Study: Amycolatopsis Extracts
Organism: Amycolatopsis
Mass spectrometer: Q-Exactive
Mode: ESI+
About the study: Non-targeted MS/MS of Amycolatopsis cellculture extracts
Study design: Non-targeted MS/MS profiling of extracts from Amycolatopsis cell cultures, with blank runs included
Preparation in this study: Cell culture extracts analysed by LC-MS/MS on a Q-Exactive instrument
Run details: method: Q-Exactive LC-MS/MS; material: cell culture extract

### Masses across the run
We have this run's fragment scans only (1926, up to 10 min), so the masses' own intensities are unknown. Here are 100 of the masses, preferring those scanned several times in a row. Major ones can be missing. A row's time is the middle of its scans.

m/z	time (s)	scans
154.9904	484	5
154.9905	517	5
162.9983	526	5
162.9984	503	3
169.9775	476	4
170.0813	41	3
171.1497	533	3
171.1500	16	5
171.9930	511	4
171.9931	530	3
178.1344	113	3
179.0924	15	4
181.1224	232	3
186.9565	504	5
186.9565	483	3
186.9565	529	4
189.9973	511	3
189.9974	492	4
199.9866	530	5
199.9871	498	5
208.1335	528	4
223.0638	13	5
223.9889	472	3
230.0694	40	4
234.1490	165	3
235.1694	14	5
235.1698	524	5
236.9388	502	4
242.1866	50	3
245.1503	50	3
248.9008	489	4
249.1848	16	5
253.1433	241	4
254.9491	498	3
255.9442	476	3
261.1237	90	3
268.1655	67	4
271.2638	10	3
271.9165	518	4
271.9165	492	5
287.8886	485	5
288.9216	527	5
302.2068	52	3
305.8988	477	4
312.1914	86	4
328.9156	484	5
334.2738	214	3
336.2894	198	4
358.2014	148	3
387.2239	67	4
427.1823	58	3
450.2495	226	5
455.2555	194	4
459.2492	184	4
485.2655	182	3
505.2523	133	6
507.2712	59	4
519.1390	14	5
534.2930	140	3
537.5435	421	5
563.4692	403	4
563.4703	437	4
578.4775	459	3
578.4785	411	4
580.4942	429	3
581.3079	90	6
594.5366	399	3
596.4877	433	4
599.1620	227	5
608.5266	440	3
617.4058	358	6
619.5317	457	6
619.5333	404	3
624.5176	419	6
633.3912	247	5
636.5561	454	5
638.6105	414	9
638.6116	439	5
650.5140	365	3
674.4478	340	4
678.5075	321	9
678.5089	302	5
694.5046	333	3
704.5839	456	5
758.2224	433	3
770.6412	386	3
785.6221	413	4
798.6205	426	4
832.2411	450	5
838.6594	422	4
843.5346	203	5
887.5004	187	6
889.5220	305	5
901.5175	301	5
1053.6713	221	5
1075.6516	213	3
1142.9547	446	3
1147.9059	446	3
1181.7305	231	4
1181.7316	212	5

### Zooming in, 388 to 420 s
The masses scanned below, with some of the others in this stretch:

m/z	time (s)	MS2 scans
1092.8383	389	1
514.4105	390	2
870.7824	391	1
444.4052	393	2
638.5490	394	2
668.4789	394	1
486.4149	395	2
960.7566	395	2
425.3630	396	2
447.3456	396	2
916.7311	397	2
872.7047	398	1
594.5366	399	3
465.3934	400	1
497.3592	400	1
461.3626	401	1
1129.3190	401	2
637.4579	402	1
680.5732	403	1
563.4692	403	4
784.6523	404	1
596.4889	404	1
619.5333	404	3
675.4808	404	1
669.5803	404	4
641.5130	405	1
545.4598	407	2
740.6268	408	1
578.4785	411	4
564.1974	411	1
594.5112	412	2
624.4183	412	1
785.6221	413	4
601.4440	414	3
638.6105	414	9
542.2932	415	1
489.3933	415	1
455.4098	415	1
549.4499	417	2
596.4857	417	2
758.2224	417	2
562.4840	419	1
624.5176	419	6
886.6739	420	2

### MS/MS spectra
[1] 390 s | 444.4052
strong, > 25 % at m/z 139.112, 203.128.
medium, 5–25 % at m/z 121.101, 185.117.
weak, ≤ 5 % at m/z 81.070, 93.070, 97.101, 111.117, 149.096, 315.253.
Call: C26H54NO4+; most likely C26H50O4 as [M+NH4]+. No structure assigned. Confidence 0.93.
Peaks: 315.253 = C18H35O4+ | 203.128 = C10H19O4+ | 185.117 = C10H17O3+ | 139.112 = C9H15O+ | 121.101 = C9H13+ | 81.070 = C6H9+
Chance of each structure for C26H50O4 [M+NH4]+: bis (2ethylhexyl) sebacate, CCCCC(CC)COC(=O)CCCCCCCCC(=O)OCC(CC)CCCC: 0.22 | Dioctyl sebacate, CCCCCCCCOC(=O)CCCCCCCCC(=O)OCCCCCCCC: 0.08 | not listed: 0.70

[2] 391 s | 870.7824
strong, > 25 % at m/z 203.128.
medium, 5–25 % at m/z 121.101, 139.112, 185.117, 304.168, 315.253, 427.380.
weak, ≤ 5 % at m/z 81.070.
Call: C52H104NO8+; most likely C26H50O4 as [2M+NH4]+. No structure assigned. This ion alone may not settle the call. Confidence 0.82.
Peaks: 427.380 = C26H51O4+ | 315.253 = C18H35O4+ | 203.128 = C10H19O4+ | 185.117 = C10H17O3+ | 139.112 = C9H15O+ | 121.101 = C9H13+ | 81.070 = C6H9+

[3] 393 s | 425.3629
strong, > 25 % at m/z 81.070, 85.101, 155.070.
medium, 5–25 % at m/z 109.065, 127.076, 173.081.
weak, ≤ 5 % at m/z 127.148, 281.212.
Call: Likely DINCH, CC(C)CCCCCCOC(=O)C1CCCCC1C(=O)OCCCCCCC(C)C (C26H48O4, [M+H]+). Confidence 0.82. Likely class: Fatty Acyls.
Peaks: 173.081 = C8H13O4+ | 155.070 = C8H11O3+ | 127.148 = C9H19+ (piece *CCCCCCC(C)C) | 127.076 = C7H11O2+ | 109.065 = C7H9O+ | 85.101 = C6H13+ (piece *CCCC(C)C) | 81.070 = C6H9+
Chance of each structure for C26H48O4 [M+H]+: DINCH, CC(C)CCCCCCOC(=O)C1CCCCC1C(=O)OCCCCCCC(C)C: 0.82 | dinonyl cyclohexane-1,2-dicarboxylate, CCCCCCCCCOC(=O)C1CCCCC1C(=O)OCCCCCCCCC: 0.04 | not listed: 0.14

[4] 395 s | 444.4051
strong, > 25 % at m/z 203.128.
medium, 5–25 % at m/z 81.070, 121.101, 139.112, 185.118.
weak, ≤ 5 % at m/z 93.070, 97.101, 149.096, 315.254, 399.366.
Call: Ion formula C26H54NO4+; adduct and structure open. Confidence 1.00.
Peaks: 203.128 = C10H19O4+ | 185.118 = C10H17O3+ | 139.112 = C9H15O+ | 121.101 = C9H13+ | 81.070 = C6H9+

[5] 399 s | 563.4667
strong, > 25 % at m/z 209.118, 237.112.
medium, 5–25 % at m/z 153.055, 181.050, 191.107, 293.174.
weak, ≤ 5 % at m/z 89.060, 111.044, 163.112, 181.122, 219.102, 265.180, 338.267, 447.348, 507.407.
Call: C35H63O5+; most likely C35H62O5 as [M+H]+. No structure assigned. Confidence 0.97.
Peaks: 507.407 = C31H55O5+ loss of C4H8 | 293.174 = C17H25O4+ | 237.112 = C13H17O4+ | 219.102 = C13H15O3+ | 209.118 = C12H17O3+ | 191.107 = C12H15O2+ | 181.050 = C9H9O4+ | 153.055 = C8H9O3+ | 111.044 = C6H7O2+

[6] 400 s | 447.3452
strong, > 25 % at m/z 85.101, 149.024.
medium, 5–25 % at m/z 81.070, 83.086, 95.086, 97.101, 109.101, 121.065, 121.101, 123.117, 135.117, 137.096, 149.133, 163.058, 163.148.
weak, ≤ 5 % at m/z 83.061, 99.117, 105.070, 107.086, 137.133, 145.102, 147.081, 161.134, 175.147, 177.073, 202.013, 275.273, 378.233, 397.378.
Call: Elutes with scan 3, and the two masses fit one molecule, C26H48O4, as [M+H]+ there and [M+Na]+ here. Without that clue: Small ions: 163.148 C12H19+, 149.133 C11H17+, 135.117 C10H15+, 123.117 C9H15+, 121.101 C9H13+, 121.065 C8H9O+, 109.101 C8H13+, 97.101 C7H13+, 95.086 C7H11+, 85.101 C6H13+, 83.086 C6H11+, 81.070 C6H9+. Tentative formulas, best first: C28H47O4+, score 0.30. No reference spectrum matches.

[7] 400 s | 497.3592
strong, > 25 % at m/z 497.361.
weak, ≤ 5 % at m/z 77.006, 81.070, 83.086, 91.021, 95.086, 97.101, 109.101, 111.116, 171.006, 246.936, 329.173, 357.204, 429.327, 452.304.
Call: Ion formula probably C30H50NaO4+. This ion alone may not settle the call. Confidence 0.67.
Peaks: 497.361 = precursor | 357.204 = C20H30NaO4+ | 329.173 = C18H26NaO4+ | 111.116 = C8H15+ | 109.101 = C8H13+ | 97.101 = C7H13+ | 95.086 = C7H11+ | 83.086 = C6H11+ | 81.070 = C6H9+

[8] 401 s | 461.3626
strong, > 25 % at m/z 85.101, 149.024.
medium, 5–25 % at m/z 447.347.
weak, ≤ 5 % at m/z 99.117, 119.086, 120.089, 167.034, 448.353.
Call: Ion formula C29H49O4+; adduct and structure open. Confidence 0.99.
Peaks: 447.347 = C28H47O4+ loss of CH2 | 149.024 = C8H5O3+ | 99.117 = C7H15+ | 85.101 = C6H13+

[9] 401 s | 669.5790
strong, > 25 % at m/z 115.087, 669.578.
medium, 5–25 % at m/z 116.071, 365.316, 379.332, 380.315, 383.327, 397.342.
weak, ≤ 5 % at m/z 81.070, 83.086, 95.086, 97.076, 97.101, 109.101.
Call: C39H77N2O6+; most likely C39H76N2O6 as [M+H]+. No structure assigned. Confidence 0.99.
Peaks: 669.578 = precursor | 397.342 = C23H45N2O3+ | 383.327 = C22H43N2O3+ | 380.315 = C23H42NO3+ | 379.332 = C23H43N2O2+ | 365.316 = C22H41N2O2+ | 116.071 = C5H10NO2+ | 115.087 = C5H11N2O+ | 95.086 = C7H11+ | 83.086 = C6H11+
Chance of each structure for C39H76N2O6 [M+H]+: CCCCCCCCCCCCCCCC(CC(=O)NC(CCCN)C(=O)O)OC(=O)CC(O)CCCCCCCCCCCCC (in silico): 0.06 | CC(C)CCCCCCCCCCCC(O)CC(=O)OC(CCCCCCCCCCCC(C)C)CC(=O)NC(CCCN)C(=O)O (in silico): 0.04 | not listed: 0.90

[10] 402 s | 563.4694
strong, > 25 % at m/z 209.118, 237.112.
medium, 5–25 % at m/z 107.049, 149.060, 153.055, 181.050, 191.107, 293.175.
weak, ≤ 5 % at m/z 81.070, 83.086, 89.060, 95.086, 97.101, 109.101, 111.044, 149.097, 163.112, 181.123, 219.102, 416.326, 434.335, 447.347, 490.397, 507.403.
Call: C35H63O5+; most likely C35H62O5 as [M+H]+. No structure assigned. Confidence 0.96.
Peaks: 507.403 = C31H55O5+ loss of C4H8 | 293.175 = C17H25O4+ | 237.112 = C13H17O4+ | 219.102 = C13H15O3+ | 209.118 = C12H17O3+ | 191.107 = C12H15O2+ | 181.050 = C9H9O4+ | 153.055 = C8H9O3+ | 149.060 = C9H9O2+ | 111.044 = C6H7O2+ | 107.049 = C7H7O+

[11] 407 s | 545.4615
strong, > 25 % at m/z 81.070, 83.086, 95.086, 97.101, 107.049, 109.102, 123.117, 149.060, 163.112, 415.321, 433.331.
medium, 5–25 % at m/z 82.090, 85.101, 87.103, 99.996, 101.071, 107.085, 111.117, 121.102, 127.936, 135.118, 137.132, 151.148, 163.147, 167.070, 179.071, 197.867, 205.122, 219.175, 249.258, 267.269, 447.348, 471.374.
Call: Ion formula C35H61O4+; adduct and structure open. Confidence 0.98.
Peaks: 447.348 = C28H47O4+ loss of C7H14 | 433.331 = C27H45O4+ | 415.321 = C27H43O3+ | 267.269 = C18H35O+ | 249.258 = C18H33+ | 219.175 = C15H23O+ | 205.122 = C13H17O2+ | 179.071 = C10H11O3+ | 167.070 = C9H11O3+ | 163.112 = C11H15O+ | 151.148 = C11H19+ | 149.060 = C9H9O2+ | 137.132 = C10H17+ | 135.118 = C10H15+ | 123.117 = C9H15+ | 121.102 = C9H13+ | 111.117 = C8H15+ | 109.102 = C8H13+ | 107.085 = C8H11+ | 107.049 = C7H7O+ | 97.101 = C7H13+ | 95.086 = C7H11+ | 85.101 = C6H13+ | 83.086 = C6H11+ | 81.070 = C6H9+

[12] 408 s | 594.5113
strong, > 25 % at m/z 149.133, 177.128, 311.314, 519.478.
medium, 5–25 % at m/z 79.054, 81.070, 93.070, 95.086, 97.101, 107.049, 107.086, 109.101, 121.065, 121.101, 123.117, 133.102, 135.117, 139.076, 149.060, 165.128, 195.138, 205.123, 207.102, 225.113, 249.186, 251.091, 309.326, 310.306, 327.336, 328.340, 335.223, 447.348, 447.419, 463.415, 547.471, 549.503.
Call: Losses from the precursor: C2H5NO2 to 519.478. Small ions: 149.133 C11H17+, 135.117 C10H15+, 133.102 C10H13+, 123.117 C9H15+, 121.101 C9H13+, 109.101 C8H13+, 107.086 C8H11+, 97.101 C7H13+, 95.086 C7H11+, 93.070 C7H9+, 81.070 C6H9+, 79.054 C6H7+. Tentative formulas, best first: C36H68NO5+, score 0.47. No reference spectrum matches.

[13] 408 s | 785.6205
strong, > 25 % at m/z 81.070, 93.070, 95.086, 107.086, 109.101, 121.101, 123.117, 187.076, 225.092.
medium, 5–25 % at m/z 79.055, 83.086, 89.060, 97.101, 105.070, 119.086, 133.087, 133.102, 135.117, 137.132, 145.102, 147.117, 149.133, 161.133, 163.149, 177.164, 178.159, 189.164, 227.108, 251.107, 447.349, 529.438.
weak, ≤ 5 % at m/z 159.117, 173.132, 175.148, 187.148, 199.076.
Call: Tentatively menaquinone-9, CC(C)=CCCC(C)=CCCC(C)=CCCC(C)=CCCC(C)=CCCC(C)=CCCC(C)=CCCC(C)=CCCC(C)=CCC1=C(C)C(=O)c2ccccc2C1=O or a related isomer (C56H80O2, [M+H]+). Confidence 0.51.
Peaks: 529.438 = C38H57O+ | 251.107 = C17H15O2+ | 227.108 = C15H15O2+ | 225.092 = C15H13O2+ | 199.076 = C13H11O2+ | 189.164 = C14H21+ | 187.148 = C14H19+ | 187.076 = C12H11O2+ | 177.164 = C13H21+ | 175.148 = C13H19+ | 173.132 = C13H17+ | 163.149 = C12H19+ | 161.133 = C12H17+ | 159.117 = C12H15+ | 149.133 = C11H17+ | 147.117 = C11H15+ | 145.102 = C11H13+ | 137.132 = C10H17+ | 135.117 = C10H15+ | 133.102 = C10H13+ | 123.117 = C9H15+ | 121.101 = C9H13+ | 119.086 = C9H11+ | 109.101 = C8H13+ | 107.086 = C8H11+ | 105.070 = C8H9+ | 97.101 = C7H13+ | 95.086 = C7H11+ | 93.070 = C7H9+ | 83.086 = C6H11+ | 81.070 = C6H9+ | 79.055 = C6H7+
Chance of each structure for C56H80O2 [M+H]+: menaquinone-9, CC(C)=CCCC(C)=CCCC(C)=CCCC(C)=CCCC(C)=CCCC(C)=CCCC(C)=CCCC(C)=CCCC(C)=CCC1=C(C)C(=O)c2ccccc2C1=O: 0.39 | not listed: 0.61

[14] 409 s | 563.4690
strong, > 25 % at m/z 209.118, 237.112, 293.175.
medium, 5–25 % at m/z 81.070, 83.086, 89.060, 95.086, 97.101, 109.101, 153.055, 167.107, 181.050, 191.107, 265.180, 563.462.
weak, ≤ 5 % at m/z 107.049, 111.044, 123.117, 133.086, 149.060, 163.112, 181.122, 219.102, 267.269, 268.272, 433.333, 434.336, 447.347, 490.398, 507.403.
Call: C35H63O5+; most likely C35H62O5 as [M+H]+. No structure assigned. Confidence 0.94.
Peaks: 563.462 = precursor | 507.403 = C31H55O5+ loss of C4H8 | 447.347 = C28H47O4+ | 293.175 = C17H25O4+ | 265.180 = C16H25O3+ | 237.112 = C13H17O4+ | 209.118 = C12H17O3+ | 191.107 = C12H15O2+ | 181.050 = C9H9O4+ | 167.107 = C10H15O2+ | 153.055 = C8H9O3+ | 149.060 = C9H9O2+ | 111.044 = C6H7O2+ | 109.101 = C8H13+ | 97.101 = C7H13+ | 95.086 = C7H11+ | 83.086 = C6H11+ | 81.070 = C6H9+

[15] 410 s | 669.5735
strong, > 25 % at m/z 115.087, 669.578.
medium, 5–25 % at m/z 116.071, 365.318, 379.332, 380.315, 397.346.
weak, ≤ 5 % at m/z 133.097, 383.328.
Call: C39H77N2O6+; most likely C39H76N2O6 as [M+H]+. No structure assigned. Confidence 0.99.
Peaks: 669.578 = precursor | 383.328 = C22H43N2O3+ | 380.315 = C23H42NO3+ | 379.332 = C23H43N2O2+ | 365.318 = C22H41N2O2+ | 116.071 = C5H10NO2+ | 115.087 = C5H11N2O+
Chance of each structure for C39H76N2O6 [M+H]+: CCCCCCCCCCCCCCCC(CC(=O)NC(CCCN)C(=O)O)OC(=O)CC(O)CCCCCCCCCCCCC (in silico): 0.06 | CC(C)CCCCCCCCCCCC(O)CC(=O)OC(CCCCCCCCCCCC(C)C)CC(=O)NC(CCCN)C(=O)O (in silico): 0.04 | not listed: 0.90

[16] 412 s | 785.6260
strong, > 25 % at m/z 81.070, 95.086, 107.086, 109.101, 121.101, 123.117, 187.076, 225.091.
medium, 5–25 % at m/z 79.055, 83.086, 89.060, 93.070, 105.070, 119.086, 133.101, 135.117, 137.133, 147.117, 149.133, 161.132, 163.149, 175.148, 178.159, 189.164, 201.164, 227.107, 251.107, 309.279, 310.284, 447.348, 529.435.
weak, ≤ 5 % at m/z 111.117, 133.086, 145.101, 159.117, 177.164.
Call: Tentatively menaquinone-9, CC(C)=CCCC(C)=CCCC(C)=CCCC(C)=CCCC(C)=CCCC(C)=CCCC(C)=CCCC(C)=CCCC(C)=CCC1=C(C)C(=O)c2ccccc2C1=O or a related isomer (C56H80O2, [M+H]+). Confidence 0.51.
Peaks: 309.279 = C20H37O2+ | 251.107 = C17H15O2+ | 227.107 = C15H15O2+ | 225.091 = C15H13O2+ | 201.164 = C15H21+ | 189.164 = C14H21+ | 187.076 = C12H11O2+ | 177.164 = C13H21+ | 175.148 = C13H19+ | 163.149 = C12H19+ | 161.132 = C12H17+ | 159.117 = C12H15+ | 149.133 = C11H17+ | 147.117 = C11H15+ | 137.133 = C10H17+ | 135.117 = C10H15+ | 133.101 = C10H13+ | 123.117 = C9H15+ | 121.101 = C9H13+ | 119.086 = C9H11+ | 111.117 = C8H15+ | 109.101 = C8H13+ | 107.086 = C8H11+ | 105.070 = C8H9+ | 95.086 = C7H11+ | 93.070 = C7H9+ | 83.086 = C6H11+ | 81.070 = C6H9+ | 79.055 = C6H7+
Chance of each structure for C56H80O2 [M+H]+: menaquinone-9, CC(C)=CCCC(C)=CCCC(C)=CCCC(C)=CCCC(C)=CCCC(C)=CCCC(C)=CCCC(C)=CCCC(C)=CCC1=C(C)C(=O)c2ccccc2C1=O: 0.39 | not listed: 0.61

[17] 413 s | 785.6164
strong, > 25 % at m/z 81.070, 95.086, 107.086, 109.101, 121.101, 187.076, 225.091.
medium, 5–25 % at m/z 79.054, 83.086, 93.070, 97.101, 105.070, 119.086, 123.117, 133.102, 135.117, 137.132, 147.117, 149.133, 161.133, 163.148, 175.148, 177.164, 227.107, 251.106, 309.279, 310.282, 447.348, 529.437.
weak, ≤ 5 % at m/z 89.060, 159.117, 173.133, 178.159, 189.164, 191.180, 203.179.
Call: Small ions: 163.148 C12H19+, 161.133 C12H17+, 149.133 C11H17+, 147.117 C11H15+, 137.132 C10H17+, 135.117 C10H15+, 133.102 C10H13+, 123.117 C9H15+, 121.101 C9H13+, 119.086 C9H11+, 109.101 C8H13+, 107.086 C8H11+, 105.070 C8H9+, 97.101 C7H13+, 95.086 C7H11+, 93.070 C7H9+, 83.086 C6H11+, 81.070 C6H9+, 79.054 C6H7+. No confident formula. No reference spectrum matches.

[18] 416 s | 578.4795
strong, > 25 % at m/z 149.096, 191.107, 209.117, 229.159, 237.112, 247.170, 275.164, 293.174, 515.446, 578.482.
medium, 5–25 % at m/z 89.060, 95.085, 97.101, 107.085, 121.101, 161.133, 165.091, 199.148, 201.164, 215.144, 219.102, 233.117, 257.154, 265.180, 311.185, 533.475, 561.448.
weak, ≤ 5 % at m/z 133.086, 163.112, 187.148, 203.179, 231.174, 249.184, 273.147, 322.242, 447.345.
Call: C35H64NO5+; most likely C35H60O5 as [M+NH4]+. No structure assigned. Confidence 0.89.
Peaks: 578.482 = precursor | 515.446 = C34H59O3+ loss of CH5NO2 | 447.345 = C28H47O4+ | 311.185 = C17H27O5+ | 293.174 = C17H25O4+ | 275.164 = C17H23O3+ | 265.180 = C16H25O3+ | 257.154 = C17H21O2+ | 247.170 = C16H23O2+ | 237.112 = C13H17O4+ | 233.117 = C14H17O3+ | 229.159 = C16H21O+ | 219.102 = C13H15O3+ | 215.144 = C15H19O+ | 209.117 = C12H17O3+ | 201.164 = C15H21+ | 199.148 = C15H19+ | 191.107 = C12H15O2+ | 165.091 = C10H13O2+ | 163.112 = C11H15O+ | 161.133 = C12H17+ | 149.096 = C10H13O+ | 121.101 = C9H13+ | 107.085 = C8H11+ | 97.101 = C7H13+ | 95.085 = C7H11+

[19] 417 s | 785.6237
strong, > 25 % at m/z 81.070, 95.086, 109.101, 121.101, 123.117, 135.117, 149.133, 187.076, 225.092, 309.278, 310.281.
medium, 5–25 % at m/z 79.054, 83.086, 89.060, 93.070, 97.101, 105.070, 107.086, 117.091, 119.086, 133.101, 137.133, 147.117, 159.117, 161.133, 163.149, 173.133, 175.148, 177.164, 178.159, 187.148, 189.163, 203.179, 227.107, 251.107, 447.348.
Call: Tentatively menaquinone-9, CC(C)=CCCC(C)=CCCC(C)=CCCC(C)=CCCC(C)=CCCC(C)=CCCC(C)=CCCC(C)=CCCC(C)=CCC1=C(C)C(=O)c2ccccc2C1=O or a related isomer (C56H80O2, [M+H]+). Confidence 0.51.
Peaks: 309.278 = C20H37O2+ | 251.107 = C17H15O2+ | 227.107 = C15H15O2+ | 225.092 = C15H13O2+ | 203.179 = C15H23+ | 189.163 = C14H21+ | 187.148 = C14H19+ | 187.076 = C12H11O2+ | 177.164 = C13H21+ | 175.148 = C13H19+ | 173.133 = C13H17+ | 163.149 = C12H19+ | 161.133 = C12H17+ | 159.117 = C12H15+ | 149.133 = C11H17+ | 147.117 = C11H15+ | 137.133 = C10H17+ | 135.117 = C10H15+ | 133.101 = C10H13+ | 123.117 = C9H15+ | 121.101 = C9H13+ | 119.086 = C9H11+ | 117.091 = C6H13O2+ | 109.101 = C8H13+ | 107.086 = C8H11+ | 105.070 = C8H9+ | 97.101 = C7H13+ | 95.086 = C7H11+ | 93.070 = C7H9+ | 83.086 = C6H11+ | 81.070 = C6H9+ | 79.054 = C6H7+
Chance of each structure for C56H80O2 [M+H]+: menaquinone-9, CC(C)=CCCC(C)=CCCC(C)=CCCC(C)=CCCC(C)=CCCC(C)=CCCC(C)=CCCC(C)=CCCC(C)=CCC1=C(C)C(=O)c2ccccc2C1=O: 0.39 | not listed: 0.61

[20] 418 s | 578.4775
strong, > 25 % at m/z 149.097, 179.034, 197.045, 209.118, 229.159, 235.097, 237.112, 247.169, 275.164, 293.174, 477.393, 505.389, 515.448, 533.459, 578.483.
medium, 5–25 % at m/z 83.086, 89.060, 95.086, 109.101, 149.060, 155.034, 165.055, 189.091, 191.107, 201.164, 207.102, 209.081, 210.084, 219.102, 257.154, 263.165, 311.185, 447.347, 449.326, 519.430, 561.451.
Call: Losses from the precursor: NH3 to 561.451. Small ions: 149.097 C10H13O+, 109.101 C8H13+, 95.086 C7H11+, 89.060 C4H9O2+, 83.086 C6H11+. Possible markers: 89.060 (polyethylene glycol unit). No confident formula. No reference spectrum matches.

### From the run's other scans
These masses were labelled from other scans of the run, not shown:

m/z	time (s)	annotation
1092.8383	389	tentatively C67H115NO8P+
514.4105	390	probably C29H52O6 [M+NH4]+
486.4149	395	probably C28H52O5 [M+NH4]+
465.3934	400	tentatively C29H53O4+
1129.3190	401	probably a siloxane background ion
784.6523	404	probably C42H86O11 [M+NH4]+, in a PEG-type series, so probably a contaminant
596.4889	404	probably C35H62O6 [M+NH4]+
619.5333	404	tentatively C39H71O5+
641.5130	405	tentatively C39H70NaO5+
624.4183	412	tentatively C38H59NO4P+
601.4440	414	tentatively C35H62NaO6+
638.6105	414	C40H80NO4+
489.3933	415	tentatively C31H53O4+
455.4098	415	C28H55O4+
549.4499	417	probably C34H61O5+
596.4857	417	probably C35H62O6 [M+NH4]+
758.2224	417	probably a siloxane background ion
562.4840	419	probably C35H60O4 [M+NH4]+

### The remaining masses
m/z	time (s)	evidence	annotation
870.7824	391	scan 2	probably C26H50O4 [2M+NH4]+
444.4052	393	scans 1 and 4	probably C26H50O4 [M+NH4]+
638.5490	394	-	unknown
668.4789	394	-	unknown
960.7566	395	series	probably a PEG-type polymer or detergent, in a series 44.026 Da apart in neutral mass
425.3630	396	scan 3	likely DINCH, C26H48O4 [M+H]+, usually a lab contaminant
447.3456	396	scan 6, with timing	probably [M+Na]+ of the molecule that gives 425.3630 (likely DINCH), usually a lab contaminant
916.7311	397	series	probably a PEG-type polymer or detergent, in a series 44.026 Da apart in neutral mass
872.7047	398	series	probably a PEG-type polymer or detergent, in a series 44.026 Da apart in neutral mass
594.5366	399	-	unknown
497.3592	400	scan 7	tentatively C30H50NaO4+
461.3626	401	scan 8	C29H49O4+
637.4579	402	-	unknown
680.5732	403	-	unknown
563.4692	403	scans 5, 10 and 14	probably C35H62O5 [M+H]+
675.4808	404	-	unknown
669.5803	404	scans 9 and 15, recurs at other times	probably C39H76N2O6 [M+H]+ (perhaps background, or a peak's tail)
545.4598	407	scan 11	C35H61O4+
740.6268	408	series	probably a PEG-type polymer or detergent, in a series 44.026 Da apart in neutral mass
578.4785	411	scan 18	probably C35H60O5 [M+NH4]+
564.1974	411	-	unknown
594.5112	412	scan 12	unknown
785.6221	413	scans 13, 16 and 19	tentatively menaquinone-9 or an isomer, C56H80O2 [M+H]+
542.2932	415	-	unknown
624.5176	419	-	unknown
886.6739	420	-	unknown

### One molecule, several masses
- At 396 s, 2 masses probably come from one molecule, likely DINCH (C26H48O4), usually a lab contaminant: 425.3630 [M+H]+ and 447.3456 [M+Na]+.